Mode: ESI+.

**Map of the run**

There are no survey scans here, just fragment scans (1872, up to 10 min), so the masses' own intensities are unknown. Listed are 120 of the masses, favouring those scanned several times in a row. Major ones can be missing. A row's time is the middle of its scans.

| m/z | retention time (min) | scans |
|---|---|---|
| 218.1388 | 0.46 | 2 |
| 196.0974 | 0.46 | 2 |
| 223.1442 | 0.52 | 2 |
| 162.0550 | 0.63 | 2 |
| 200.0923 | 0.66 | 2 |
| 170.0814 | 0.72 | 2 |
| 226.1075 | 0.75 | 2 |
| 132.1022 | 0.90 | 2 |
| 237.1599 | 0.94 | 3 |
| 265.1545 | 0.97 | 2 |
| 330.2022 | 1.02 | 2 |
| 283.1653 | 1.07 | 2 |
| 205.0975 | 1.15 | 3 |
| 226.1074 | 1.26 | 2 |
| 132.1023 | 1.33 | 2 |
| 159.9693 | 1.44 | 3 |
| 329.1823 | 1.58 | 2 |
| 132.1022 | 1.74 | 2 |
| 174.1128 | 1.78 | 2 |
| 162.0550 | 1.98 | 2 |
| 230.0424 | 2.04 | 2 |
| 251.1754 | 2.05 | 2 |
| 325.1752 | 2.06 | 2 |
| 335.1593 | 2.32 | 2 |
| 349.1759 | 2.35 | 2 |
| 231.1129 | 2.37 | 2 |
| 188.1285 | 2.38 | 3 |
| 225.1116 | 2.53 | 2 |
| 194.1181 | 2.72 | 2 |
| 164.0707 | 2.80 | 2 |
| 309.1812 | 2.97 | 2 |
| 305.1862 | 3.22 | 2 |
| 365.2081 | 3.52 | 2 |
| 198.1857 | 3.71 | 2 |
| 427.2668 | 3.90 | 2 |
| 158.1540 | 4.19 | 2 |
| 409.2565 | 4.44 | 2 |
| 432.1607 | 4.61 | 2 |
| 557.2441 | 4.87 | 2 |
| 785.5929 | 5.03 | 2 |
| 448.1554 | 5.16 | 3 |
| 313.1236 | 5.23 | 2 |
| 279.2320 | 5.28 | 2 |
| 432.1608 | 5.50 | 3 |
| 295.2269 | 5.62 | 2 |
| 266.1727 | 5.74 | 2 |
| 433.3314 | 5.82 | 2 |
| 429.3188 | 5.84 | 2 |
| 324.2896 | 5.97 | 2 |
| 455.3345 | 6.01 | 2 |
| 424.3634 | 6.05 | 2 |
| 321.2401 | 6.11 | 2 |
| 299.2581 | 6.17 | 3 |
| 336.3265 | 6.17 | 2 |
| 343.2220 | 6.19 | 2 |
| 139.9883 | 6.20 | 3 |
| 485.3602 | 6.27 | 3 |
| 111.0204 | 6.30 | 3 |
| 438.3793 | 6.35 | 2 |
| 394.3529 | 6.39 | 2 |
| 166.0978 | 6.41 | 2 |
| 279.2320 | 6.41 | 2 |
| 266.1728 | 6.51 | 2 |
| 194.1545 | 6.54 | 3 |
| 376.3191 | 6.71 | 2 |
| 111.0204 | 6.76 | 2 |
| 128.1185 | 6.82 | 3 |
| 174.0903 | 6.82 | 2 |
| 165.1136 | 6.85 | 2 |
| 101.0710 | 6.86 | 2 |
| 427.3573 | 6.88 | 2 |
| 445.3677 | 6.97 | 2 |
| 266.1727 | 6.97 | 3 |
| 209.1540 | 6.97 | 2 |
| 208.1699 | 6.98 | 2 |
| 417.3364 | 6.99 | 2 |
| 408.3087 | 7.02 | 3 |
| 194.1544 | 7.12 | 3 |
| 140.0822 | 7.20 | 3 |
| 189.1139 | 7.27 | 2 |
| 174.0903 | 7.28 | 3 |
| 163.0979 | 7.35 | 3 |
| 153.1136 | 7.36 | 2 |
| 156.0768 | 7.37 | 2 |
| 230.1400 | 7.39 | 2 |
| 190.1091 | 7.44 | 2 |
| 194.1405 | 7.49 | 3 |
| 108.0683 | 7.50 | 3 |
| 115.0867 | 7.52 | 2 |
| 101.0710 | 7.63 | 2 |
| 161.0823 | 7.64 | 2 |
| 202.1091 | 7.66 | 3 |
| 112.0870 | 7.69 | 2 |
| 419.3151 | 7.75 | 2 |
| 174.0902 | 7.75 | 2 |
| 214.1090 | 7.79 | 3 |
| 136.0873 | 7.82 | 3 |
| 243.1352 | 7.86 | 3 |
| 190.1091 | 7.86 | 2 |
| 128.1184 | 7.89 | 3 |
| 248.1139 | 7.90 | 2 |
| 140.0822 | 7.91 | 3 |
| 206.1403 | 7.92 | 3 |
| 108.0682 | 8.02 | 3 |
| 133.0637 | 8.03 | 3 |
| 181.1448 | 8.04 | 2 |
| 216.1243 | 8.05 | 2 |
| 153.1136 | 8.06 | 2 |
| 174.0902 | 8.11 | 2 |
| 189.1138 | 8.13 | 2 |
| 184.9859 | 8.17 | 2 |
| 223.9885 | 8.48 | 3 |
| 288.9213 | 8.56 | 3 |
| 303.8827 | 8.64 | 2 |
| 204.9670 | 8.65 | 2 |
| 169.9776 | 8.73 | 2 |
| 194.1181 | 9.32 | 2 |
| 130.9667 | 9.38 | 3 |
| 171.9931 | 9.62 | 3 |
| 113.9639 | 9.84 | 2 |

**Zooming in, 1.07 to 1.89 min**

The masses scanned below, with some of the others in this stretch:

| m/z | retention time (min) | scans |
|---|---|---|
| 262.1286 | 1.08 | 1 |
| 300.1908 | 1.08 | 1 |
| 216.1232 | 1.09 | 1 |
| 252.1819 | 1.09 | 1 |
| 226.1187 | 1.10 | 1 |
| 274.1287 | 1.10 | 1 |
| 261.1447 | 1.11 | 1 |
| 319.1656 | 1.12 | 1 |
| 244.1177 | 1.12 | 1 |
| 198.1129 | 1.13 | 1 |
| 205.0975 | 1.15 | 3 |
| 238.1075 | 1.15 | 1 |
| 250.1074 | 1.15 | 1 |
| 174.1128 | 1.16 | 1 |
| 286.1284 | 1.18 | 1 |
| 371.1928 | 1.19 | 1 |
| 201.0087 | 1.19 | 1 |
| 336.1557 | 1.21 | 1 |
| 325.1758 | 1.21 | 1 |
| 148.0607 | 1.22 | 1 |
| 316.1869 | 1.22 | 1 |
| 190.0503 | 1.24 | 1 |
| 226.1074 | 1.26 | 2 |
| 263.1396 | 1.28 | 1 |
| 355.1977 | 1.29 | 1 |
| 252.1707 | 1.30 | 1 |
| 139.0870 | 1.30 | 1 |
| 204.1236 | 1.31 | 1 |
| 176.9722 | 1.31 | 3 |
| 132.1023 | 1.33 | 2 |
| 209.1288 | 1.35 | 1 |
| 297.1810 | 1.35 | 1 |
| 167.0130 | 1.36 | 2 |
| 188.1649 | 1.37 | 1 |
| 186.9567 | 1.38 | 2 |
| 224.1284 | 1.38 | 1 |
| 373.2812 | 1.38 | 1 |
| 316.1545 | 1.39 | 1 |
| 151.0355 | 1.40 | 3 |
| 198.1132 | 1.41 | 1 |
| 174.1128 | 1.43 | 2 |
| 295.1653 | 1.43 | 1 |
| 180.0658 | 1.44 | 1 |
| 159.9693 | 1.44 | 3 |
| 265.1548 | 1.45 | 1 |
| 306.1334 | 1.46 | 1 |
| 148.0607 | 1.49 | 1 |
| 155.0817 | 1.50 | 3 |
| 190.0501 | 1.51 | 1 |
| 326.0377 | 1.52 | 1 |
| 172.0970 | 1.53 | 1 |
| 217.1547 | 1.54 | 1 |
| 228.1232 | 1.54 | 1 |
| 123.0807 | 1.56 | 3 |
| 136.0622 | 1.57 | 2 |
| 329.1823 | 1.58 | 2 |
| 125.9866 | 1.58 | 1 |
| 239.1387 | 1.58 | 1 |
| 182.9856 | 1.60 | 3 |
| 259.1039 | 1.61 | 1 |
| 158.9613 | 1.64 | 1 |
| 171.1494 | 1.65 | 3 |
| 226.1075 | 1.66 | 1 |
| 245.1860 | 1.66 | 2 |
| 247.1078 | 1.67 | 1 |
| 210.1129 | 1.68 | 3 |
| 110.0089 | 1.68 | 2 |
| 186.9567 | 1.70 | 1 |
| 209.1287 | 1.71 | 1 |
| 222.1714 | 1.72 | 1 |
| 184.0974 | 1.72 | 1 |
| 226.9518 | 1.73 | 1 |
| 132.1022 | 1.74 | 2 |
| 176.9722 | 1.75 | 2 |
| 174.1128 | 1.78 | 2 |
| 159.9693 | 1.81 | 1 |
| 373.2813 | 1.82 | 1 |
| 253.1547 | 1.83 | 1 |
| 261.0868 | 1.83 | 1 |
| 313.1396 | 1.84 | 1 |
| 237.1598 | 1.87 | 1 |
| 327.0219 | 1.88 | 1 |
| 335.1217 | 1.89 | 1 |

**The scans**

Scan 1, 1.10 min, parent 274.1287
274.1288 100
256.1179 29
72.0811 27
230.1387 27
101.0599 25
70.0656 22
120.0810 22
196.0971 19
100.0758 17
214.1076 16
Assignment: Best ion formula, uncertain: C12H20NO6+.
Fragment ions:
- 70.0656: C4H8N+
- 72.0811: C4H10N+
- 100.0758: C5H10NO+
- 101.0599: C5H9O2+
- 120.0810: C8H10N+
- 196.0971: C10H14NO3+ (C2H6O3 lost)
- 214.1076: C10H16NO4+ (C2H4O2 lost)
- 230.1387: C11H20NO4+ (CO2 lost)
- 256.1179: C12H18NO5+ (H2O lost)
- 274.1288: precursor

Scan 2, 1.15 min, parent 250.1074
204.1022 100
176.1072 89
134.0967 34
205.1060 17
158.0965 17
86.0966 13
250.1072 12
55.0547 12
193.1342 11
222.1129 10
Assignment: Composition C13H16NO4+; not identified further.
Fragment ions:
- 55.0547: C4H7+
- 86.0966: C5H12N+
- 134.0967: C9H12N+
- 158.0965: C11H12N+ (C2H4O4 lost)
- 176.1072: C11H14NO+ (C2H2O3 lost)
- 204.1022: C12H14NO2+ (CH2O2 lost)
- 222.1129: C12H16NO3+ (CO lost)
- 250.1072: precursor

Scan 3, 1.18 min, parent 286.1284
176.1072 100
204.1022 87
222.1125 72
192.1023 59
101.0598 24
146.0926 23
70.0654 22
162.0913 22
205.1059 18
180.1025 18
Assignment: C13H20NO6+; most likely C13H19NO6 as [M+H]+. No structure assigned.
Fragment ions:
- 70.0654: C4H8N+
- 101.0598: C5H9O2+
- 162.0913: C10H12NO+
- 176.1072: C11H14NO+
- 180.1025: C10H14NO2+
- 192.1023: C11H14NO2+ (C2H6O4 lost)
- 204.1022: C12H14NO2+
- 222.1125: C12H16NO3+ (CH2O2 + H2O lost)

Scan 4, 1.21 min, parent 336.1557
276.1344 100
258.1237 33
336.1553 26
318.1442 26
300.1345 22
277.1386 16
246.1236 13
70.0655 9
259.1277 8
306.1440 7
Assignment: C16H22N3O5+; most likely C16H21N3O5 as [M+H]+. No structure assigned.
Fragment ions:
- 70.0655: C4H8N+
- 246.1236: C13H16N3O2+ (C3H6O3 lost)
- 258.1237: C14H16N3O2+ (C2H6O3 lost)
- 276.1344: C14H18N3O3+ (C2H4O2 lost)
- 300.1345: C16H18N3O3+ (2 H2O lost)
- 336.1553: precursor

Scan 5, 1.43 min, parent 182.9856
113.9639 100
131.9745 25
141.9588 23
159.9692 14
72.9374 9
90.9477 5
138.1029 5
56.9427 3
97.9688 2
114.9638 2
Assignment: Reads as inorganic or metal-containing ion.

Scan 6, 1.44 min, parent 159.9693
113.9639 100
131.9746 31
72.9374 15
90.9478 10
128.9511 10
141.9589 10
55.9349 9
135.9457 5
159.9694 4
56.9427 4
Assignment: Reads as inorganic or metal-containing ion.

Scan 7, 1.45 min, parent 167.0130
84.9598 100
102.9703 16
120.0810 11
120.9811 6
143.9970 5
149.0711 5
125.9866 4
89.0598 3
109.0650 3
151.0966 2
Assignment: Reads as calcium adduct ion (CaC5H7N2O2+).

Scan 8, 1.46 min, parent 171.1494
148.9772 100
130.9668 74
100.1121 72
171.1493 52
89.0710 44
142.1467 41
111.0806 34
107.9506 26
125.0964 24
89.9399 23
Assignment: Best ion formula, uncertain: C9H19N2O+.

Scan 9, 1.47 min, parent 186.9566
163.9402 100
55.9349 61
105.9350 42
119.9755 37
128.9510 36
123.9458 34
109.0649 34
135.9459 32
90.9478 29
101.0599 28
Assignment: Reads as inorganic or metal-containing ion.

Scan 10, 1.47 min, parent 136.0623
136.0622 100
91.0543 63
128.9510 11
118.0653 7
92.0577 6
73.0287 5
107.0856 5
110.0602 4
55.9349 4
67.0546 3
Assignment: Best ion formula, uncertain: C5H6N5+.

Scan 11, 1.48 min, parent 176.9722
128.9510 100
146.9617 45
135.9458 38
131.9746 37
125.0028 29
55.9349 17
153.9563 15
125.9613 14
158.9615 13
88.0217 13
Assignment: Reads as inorganic or metal-containing ion.

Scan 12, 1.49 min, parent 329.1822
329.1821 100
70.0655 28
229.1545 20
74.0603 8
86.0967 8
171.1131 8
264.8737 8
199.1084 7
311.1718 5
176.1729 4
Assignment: Best ion formula, uncertain: C14H25N4O5+.
Fragment ions:
- 70.0655: C4H8N+
- 74.0603: C3H8NO+
- 86.0967: C5H12N+
- 171.1131: C8H15N2O2+
- 199.1084: C9H15N2O3+
- 229.1545: C11H21N2O3+
- 311.1718: C14H23N4O4+ (H2O lost)
- 329.1821: precursor
Structure candidates for C14H24N4O5 [M+H]+, most likely first:
- CCC(C)C(NC(=O)C1CCCN1C(=O)CNC(N)=O)C(=O)O (in silico) 7%
- CC(N)C(=O)NC(C)C(=O)N1CCCC1C(=O)NC(C)C(=O)O 5%
- COC(=O)NC(C(=O)N1CCCC1C(=O)NCC(N)=O)C(C)C 4%
- none of these 84%

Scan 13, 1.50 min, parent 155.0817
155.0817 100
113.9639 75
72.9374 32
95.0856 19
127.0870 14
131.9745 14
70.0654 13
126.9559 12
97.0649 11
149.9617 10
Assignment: C7H11N2O2+; most likely C7H10N2O2 as [M+H]+. No structure assigned.

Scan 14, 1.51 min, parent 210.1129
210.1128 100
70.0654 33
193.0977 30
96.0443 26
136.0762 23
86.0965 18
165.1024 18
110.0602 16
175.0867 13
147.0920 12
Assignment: C11H16NO3+; most likely C11H15NO3 as [M+H]+. No structure assigned.
Fragment ions:
- 70.0654: C4H8N+
- 86.0965: C5H12N+
- 96.0443: C5H6NO+
- 110.0602: C6H8NO+
- 136.0762: C8H10NO+ (C3H6O2 lost)
- 210.1128: precursor

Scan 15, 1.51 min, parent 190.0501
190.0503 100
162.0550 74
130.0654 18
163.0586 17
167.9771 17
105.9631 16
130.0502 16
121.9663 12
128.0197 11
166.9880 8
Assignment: Likely Kynurenic acid, O=C(O)c1cc(=O)c2ccccc2[nH]1 (C10H7NO3, [M+H]+).

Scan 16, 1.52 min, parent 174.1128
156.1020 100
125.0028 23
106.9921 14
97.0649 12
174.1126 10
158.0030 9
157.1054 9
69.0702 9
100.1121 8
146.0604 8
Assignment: C8H16NO3+; most likely C8H15NO3 as [M+H]+. No structure assigned.
Fragment ions:
- 69.0702: C5H9+
- 97.0649: C6H9O+ (C2H7NO2 lost)
- 100.1121: C6H14N+ (C2H2O3 lost)
- 156.1020: C8H14NO2+ (H2O lost)
- 174.1126: precursor
Structure candidates for C8H15NO3 [M+H]+, most likely first:
- 8-amino-3-oxooctanoic acid, NCCCCCC(=O)CC(=O)O 10%
- none of these 90%

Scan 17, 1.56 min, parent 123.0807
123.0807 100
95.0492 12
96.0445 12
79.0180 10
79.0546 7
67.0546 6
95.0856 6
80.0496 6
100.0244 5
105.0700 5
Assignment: C8H11O+; most likely C8H10O as [M+H]+. No structure assigned.

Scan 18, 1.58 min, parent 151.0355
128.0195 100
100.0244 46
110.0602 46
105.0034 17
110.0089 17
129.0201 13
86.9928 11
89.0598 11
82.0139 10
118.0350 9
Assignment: Reads as magnesium adduct ion (MgC5H7N2O2+). This scan alone may not settle the call.

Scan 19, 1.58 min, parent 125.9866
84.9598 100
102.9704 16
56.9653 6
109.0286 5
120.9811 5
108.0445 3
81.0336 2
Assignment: Reads as calcium adduct ion (CaC3H4NO2+).

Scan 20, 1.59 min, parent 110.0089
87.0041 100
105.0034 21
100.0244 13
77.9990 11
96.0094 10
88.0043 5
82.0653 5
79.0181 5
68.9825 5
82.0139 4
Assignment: Reads as magnesium adduct ion (MgC3H4NO2+).

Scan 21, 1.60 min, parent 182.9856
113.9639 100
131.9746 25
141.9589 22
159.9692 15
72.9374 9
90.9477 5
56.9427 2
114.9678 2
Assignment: Reads as inorganic or metal-containing ion.

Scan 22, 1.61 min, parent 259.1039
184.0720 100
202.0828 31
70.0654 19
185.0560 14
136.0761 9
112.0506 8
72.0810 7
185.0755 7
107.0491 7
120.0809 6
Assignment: Precursor loses C2H5NO2 to 184.0720. Candidate ion formulas, none certain: C9H15N4O5+ 0.53. The first would be C9H14N4O5 as [M+H]+. Under C9H15N4O5+: fragments: 202.0828 C7H12N3O4+, 185.0560 C7H9N2O4+, 136.0761 C8H10NO+, 120.0809 C8H10N+, 112.0506 C4H6N3O+, 107.0491 C7H7O+, 72.0810 C4H10N+, 70.0654 C4H8N+. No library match.

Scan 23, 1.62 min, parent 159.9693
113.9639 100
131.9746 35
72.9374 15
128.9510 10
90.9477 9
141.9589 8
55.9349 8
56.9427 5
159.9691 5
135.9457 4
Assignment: Reads as inorganic or metal-containing ion.

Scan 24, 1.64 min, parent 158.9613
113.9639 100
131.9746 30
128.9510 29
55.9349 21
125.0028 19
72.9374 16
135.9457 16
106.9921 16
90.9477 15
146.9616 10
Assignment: Reads as salt cluster ion.

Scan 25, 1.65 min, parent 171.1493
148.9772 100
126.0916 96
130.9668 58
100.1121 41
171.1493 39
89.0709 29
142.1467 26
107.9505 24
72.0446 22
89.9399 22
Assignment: Best ion formula, uncertain: C9H19N2O+. This scan alone may not settle the call.

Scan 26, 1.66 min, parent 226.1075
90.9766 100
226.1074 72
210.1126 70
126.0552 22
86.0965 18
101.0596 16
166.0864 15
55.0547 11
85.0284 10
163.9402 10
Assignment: Best ion formula, uncertain: C11H16NO4+.

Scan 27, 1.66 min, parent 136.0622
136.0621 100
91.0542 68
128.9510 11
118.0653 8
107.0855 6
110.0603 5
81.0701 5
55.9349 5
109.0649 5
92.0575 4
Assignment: Best ion formula, uncertain: C5H6N5+.

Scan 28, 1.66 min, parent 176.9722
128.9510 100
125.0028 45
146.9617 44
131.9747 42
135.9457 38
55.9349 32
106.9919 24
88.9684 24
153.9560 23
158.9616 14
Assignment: Reads as inorganic or metal-containing ion.

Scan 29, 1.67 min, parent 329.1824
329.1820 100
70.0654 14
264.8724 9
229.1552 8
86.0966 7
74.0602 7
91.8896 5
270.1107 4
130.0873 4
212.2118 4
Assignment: Best ion formula, uncertain: C14H25N4O5+. This scan alone may not settle the call.
Fragment ions:
- 70.0654: C4H8N+
- 74.0602: C3H8NO+
- 86.0966: C5H12N+
- 130.0873: C6H12NO2+
- 229.1552: C11H21N2O3+
- 329.1820: precursor

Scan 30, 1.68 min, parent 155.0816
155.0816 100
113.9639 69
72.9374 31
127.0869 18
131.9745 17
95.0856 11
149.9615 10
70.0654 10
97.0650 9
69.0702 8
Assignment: C7H11N2O2+; most likely C7H10N2O2 as [M+H]+. No structure assigned.

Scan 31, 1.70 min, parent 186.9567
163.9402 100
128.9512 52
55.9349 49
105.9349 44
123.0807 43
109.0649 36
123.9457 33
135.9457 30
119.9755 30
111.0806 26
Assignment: Reads as inorganic or metal-containing ion.

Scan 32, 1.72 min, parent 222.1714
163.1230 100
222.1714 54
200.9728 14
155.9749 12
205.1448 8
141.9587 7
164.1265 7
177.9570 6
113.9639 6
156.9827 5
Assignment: C11H20N5+; most likely C11H19N5 as [M+H]+. No structure assigned.
Fragment ions:
- 163.1230: C10H15N2+ (CH5N3 lost)
- 205.1448: C11H17N4+ (NH3 lost)
- 222.1714: precursor

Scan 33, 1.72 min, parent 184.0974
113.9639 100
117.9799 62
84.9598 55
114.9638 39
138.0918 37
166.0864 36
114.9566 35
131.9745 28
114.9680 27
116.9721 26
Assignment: Best ion formula, uncertain: C9H14NO3+. Some main peaks are unassigned, so the spectrum may be mixed.

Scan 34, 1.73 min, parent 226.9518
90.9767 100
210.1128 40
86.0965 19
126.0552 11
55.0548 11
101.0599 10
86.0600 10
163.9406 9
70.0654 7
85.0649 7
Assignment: Reads as salt cluster ion. This scan alone may not settle the call.

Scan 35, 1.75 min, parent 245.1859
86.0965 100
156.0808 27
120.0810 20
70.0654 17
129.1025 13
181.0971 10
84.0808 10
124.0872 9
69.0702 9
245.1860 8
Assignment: C12H25N2O3+; most likely C12H24N2O3 as [M+H]+. No structure assigned. Likely class: Carboxylic acids and derivatives.
Fragment ions:
- 69.0702: C5H9+
- 70.0654: C4H8N+
- 84.0808: C5H10N+
- 86.0965: C5H12N+
- 120.0810: C8H10N+
- 129.1025: C6H13N2O+
- 245.1860: precursor

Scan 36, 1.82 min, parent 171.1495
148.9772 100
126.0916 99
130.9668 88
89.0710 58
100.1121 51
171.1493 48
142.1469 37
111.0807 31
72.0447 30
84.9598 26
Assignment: Composition C9H19N2O+; not identified further. This scan alone may not settle the call.

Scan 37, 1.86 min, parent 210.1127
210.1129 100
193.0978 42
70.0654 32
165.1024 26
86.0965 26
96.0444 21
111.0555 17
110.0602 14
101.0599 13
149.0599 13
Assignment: Best ion formula, uncertain: C11H16NO3+.
Fragment ions:
- 70.0654: C4H8N+
- 86.0965: C5H12N+
- 96.0444: C5H6NO+
- 101.0599: C5H9O2+
- 110.0602: C6H8NO+
- 149.0599: C9H9O2+ (C2H7NO lost)
- 210.1129: precursor

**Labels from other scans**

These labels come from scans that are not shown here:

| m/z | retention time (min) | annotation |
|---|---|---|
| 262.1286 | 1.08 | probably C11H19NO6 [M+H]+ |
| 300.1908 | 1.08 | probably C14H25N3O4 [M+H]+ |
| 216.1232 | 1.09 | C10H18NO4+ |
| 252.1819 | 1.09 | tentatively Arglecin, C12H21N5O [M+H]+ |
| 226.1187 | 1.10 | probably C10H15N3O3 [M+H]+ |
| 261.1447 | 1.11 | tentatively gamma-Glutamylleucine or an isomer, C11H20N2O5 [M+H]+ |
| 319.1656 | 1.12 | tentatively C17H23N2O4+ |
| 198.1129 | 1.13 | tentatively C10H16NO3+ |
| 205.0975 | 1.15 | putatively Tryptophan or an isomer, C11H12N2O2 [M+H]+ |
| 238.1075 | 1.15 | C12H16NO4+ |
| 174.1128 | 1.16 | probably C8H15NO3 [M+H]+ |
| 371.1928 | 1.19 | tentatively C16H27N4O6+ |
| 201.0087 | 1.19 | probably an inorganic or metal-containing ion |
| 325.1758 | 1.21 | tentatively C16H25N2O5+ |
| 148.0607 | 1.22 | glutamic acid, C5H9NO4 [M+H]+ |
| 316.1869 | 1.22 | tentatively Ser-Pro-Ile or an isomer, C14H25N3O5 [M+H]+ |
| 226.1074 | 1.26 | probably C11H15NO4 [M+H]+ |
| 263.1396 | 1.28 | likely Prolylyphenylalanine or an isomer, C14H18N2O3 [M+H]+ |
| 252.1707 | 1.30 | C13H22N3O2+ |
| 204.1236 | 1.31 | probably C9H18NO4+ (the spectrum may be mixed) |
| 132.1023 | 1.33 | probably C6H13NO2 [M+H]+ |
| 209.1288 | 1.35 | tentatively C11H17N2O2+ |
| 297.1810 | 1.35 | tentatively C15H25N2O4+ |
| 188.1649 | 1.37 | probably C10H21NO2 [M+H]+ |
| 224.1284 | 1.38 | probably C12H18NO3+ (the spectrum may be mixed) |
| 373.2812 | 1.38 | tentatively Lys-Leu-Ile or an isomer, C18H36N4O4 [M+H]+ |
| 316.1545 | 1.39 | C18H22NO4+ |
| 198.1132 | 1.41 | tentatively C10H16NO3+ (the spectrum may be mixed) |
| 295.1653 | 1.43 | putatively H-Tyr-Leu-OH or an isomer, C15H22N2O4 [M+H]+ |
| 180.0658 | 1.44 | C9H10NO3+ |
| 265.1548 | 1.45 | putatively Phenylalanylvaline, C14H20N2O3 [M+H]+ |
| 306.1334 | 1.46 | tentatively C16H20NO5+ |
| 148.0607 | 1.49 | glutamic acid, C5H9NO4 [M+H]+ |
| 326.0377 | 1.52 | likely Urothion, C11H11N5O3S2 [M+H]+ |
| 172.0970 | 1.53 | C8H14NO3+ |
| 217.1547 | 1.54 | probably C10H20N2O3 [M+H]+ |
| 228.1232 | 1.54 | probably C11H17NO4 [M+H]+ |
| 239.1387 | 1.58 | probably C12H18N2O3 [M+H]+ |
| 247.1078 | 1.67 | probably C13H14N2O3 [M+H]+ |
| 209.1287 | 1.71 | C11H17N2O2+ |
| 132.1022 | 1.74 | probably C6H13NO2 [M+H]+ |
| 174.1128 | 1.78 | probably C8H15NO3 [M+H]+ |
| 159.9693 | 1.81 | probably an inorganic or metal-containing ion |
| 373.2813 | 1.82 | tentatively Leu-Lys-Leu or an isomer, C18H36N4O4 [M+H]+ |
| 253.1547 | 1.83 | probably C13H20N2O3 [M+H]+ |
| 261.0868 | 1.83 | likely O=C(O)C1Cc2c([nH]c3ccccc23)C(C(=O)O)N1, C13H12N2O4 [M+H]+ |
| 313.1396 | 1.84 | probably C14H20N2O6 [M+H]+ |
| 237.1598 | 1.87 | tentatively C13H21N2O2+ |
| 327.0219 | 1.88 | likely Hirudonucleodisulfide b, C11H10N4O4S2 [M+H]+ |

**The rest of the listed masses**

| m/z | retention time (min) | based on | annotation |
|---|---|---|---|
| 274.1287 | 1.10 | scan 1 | tentatively C12H20NO6+ |
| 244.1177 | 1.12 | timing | probably [M+H-NH3]+ of the molecule that gives 261.1447 (tentatively gamma-Glutamylleucine or an isomer) |
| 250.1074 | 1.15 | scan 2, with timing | probably [M+H-2H2O]+ of the molecule that gives 286.1284 (C13H19NO6) |
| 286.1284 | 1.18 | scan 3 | probably C13H19NO6 [M+H]+ |
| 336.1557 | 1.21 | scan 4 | probably C16H21N3O5 [M+H]+ |
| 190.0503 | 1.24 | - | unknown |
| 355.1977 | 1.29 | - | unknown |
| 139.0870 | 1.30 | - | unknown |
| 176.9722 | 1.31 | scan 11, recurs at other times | probably an inorganic or metal-containing ion (perhaps background, or a peak's tail) |
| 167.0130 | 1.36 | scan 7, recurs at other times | probably a calcium adduct ion (perhaps background, or a peak's tail) |
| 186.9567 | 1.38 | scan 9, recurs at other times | probably an inorganic or metal-containing ion (perhaps background, or a peak's tail) |
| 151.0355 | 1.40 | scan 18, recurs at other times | probably a magnesium adduct ion (perhaps background, or a peak's tail) |
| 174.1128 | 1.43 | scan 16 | probably C8H15NO3 [M+H]+ |
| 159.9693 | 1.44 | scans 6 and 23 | probably an inorganic or metal-containing ion |
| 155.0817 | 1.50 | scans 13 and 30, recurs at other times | probably C7H10N2O2 [M+H]+ (perhaps background, or a peak's tail) |
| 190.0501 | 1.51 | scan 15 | likely Kynurenic acid, C10H7NO3 [M+H]+ |
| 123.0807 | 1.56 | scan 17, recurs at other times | probably C8H10O [M+H]+ (perhaps background, or a peak's tail) |
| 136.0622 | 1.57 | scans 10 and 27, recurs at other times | tentatively C5H6N5+ (perhaps background, or a peak's tail) |
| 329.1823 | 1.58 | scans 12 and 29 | tentatively C14H25N4O5+ |
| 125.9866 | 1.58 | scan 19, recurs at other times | probably a calcium adduct ion (perhaps background, or a peak's tail) |
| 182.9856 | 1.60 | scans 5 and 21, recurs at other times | probably an inorganic or metal-containing ion (perhaps background, or a peak's tail) |
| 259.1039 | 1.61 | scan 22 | unknown |
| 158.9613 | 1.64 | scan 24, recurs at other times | probably a salt cluster ion (perhaps background, or a peak's tail) |
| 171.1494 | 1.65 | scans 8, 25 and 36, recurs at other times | tentatively C9H19N2O+ (perhaps background, or a peak's tail) |
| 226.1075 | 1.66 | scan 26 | tentatively C11H16NO4+ |
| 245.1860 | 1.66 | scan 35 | probably C12H24N2O3 [M+H]+ |
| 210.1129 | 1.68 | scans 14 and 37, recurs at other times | probably C11H15NO3 [M+H]+ (perhaps background, or a peak's tail) |
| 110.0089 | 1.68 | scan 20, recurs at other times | probably a magnesium adduct ion (perhaps background, or a peak's tail) |
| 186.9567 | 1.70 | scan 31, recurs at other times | probably an inorganic or metal-containing ion (perhaps background, or a peak's tail) |
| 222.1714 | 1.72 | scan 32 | probably C11H19N5 [M+H]+ |
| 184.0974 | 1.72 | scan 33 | tentatively C9H14NO3+ (the spectrum may be mixed) |
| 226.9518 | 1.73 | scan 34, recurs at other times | probably a salt cluster ion (perhaps background, or a peak's tail) |
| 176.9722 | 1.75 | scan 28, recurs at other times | probably an inorganic or metal-containing ion (perhaps background, or a peak's tail) |
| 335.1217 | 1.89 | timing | probably [M+Na]+ of the molecule that gives 313.1396 (C14H20N2O6) |

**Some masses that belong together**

- At 1.11 min, 2 masses probably come from one molecule, tentatively gamma-Glutamylleucine or an isomer (C11H20N2O5): 261.1447 [M+H]+ and 244.1177 [M+H-NH3]+.
- At 1.18 min, 2 masses probably come from one molecule, C13H19NO6: 286.1284 [M+H]+ and 250.1074 [M+H-2H2O]+.
- At 1.84 min, 2 masses probably come from one molecule, C14H20N2O6: 313.1396 [M+H]+ and 335.1217 [M+Na]+.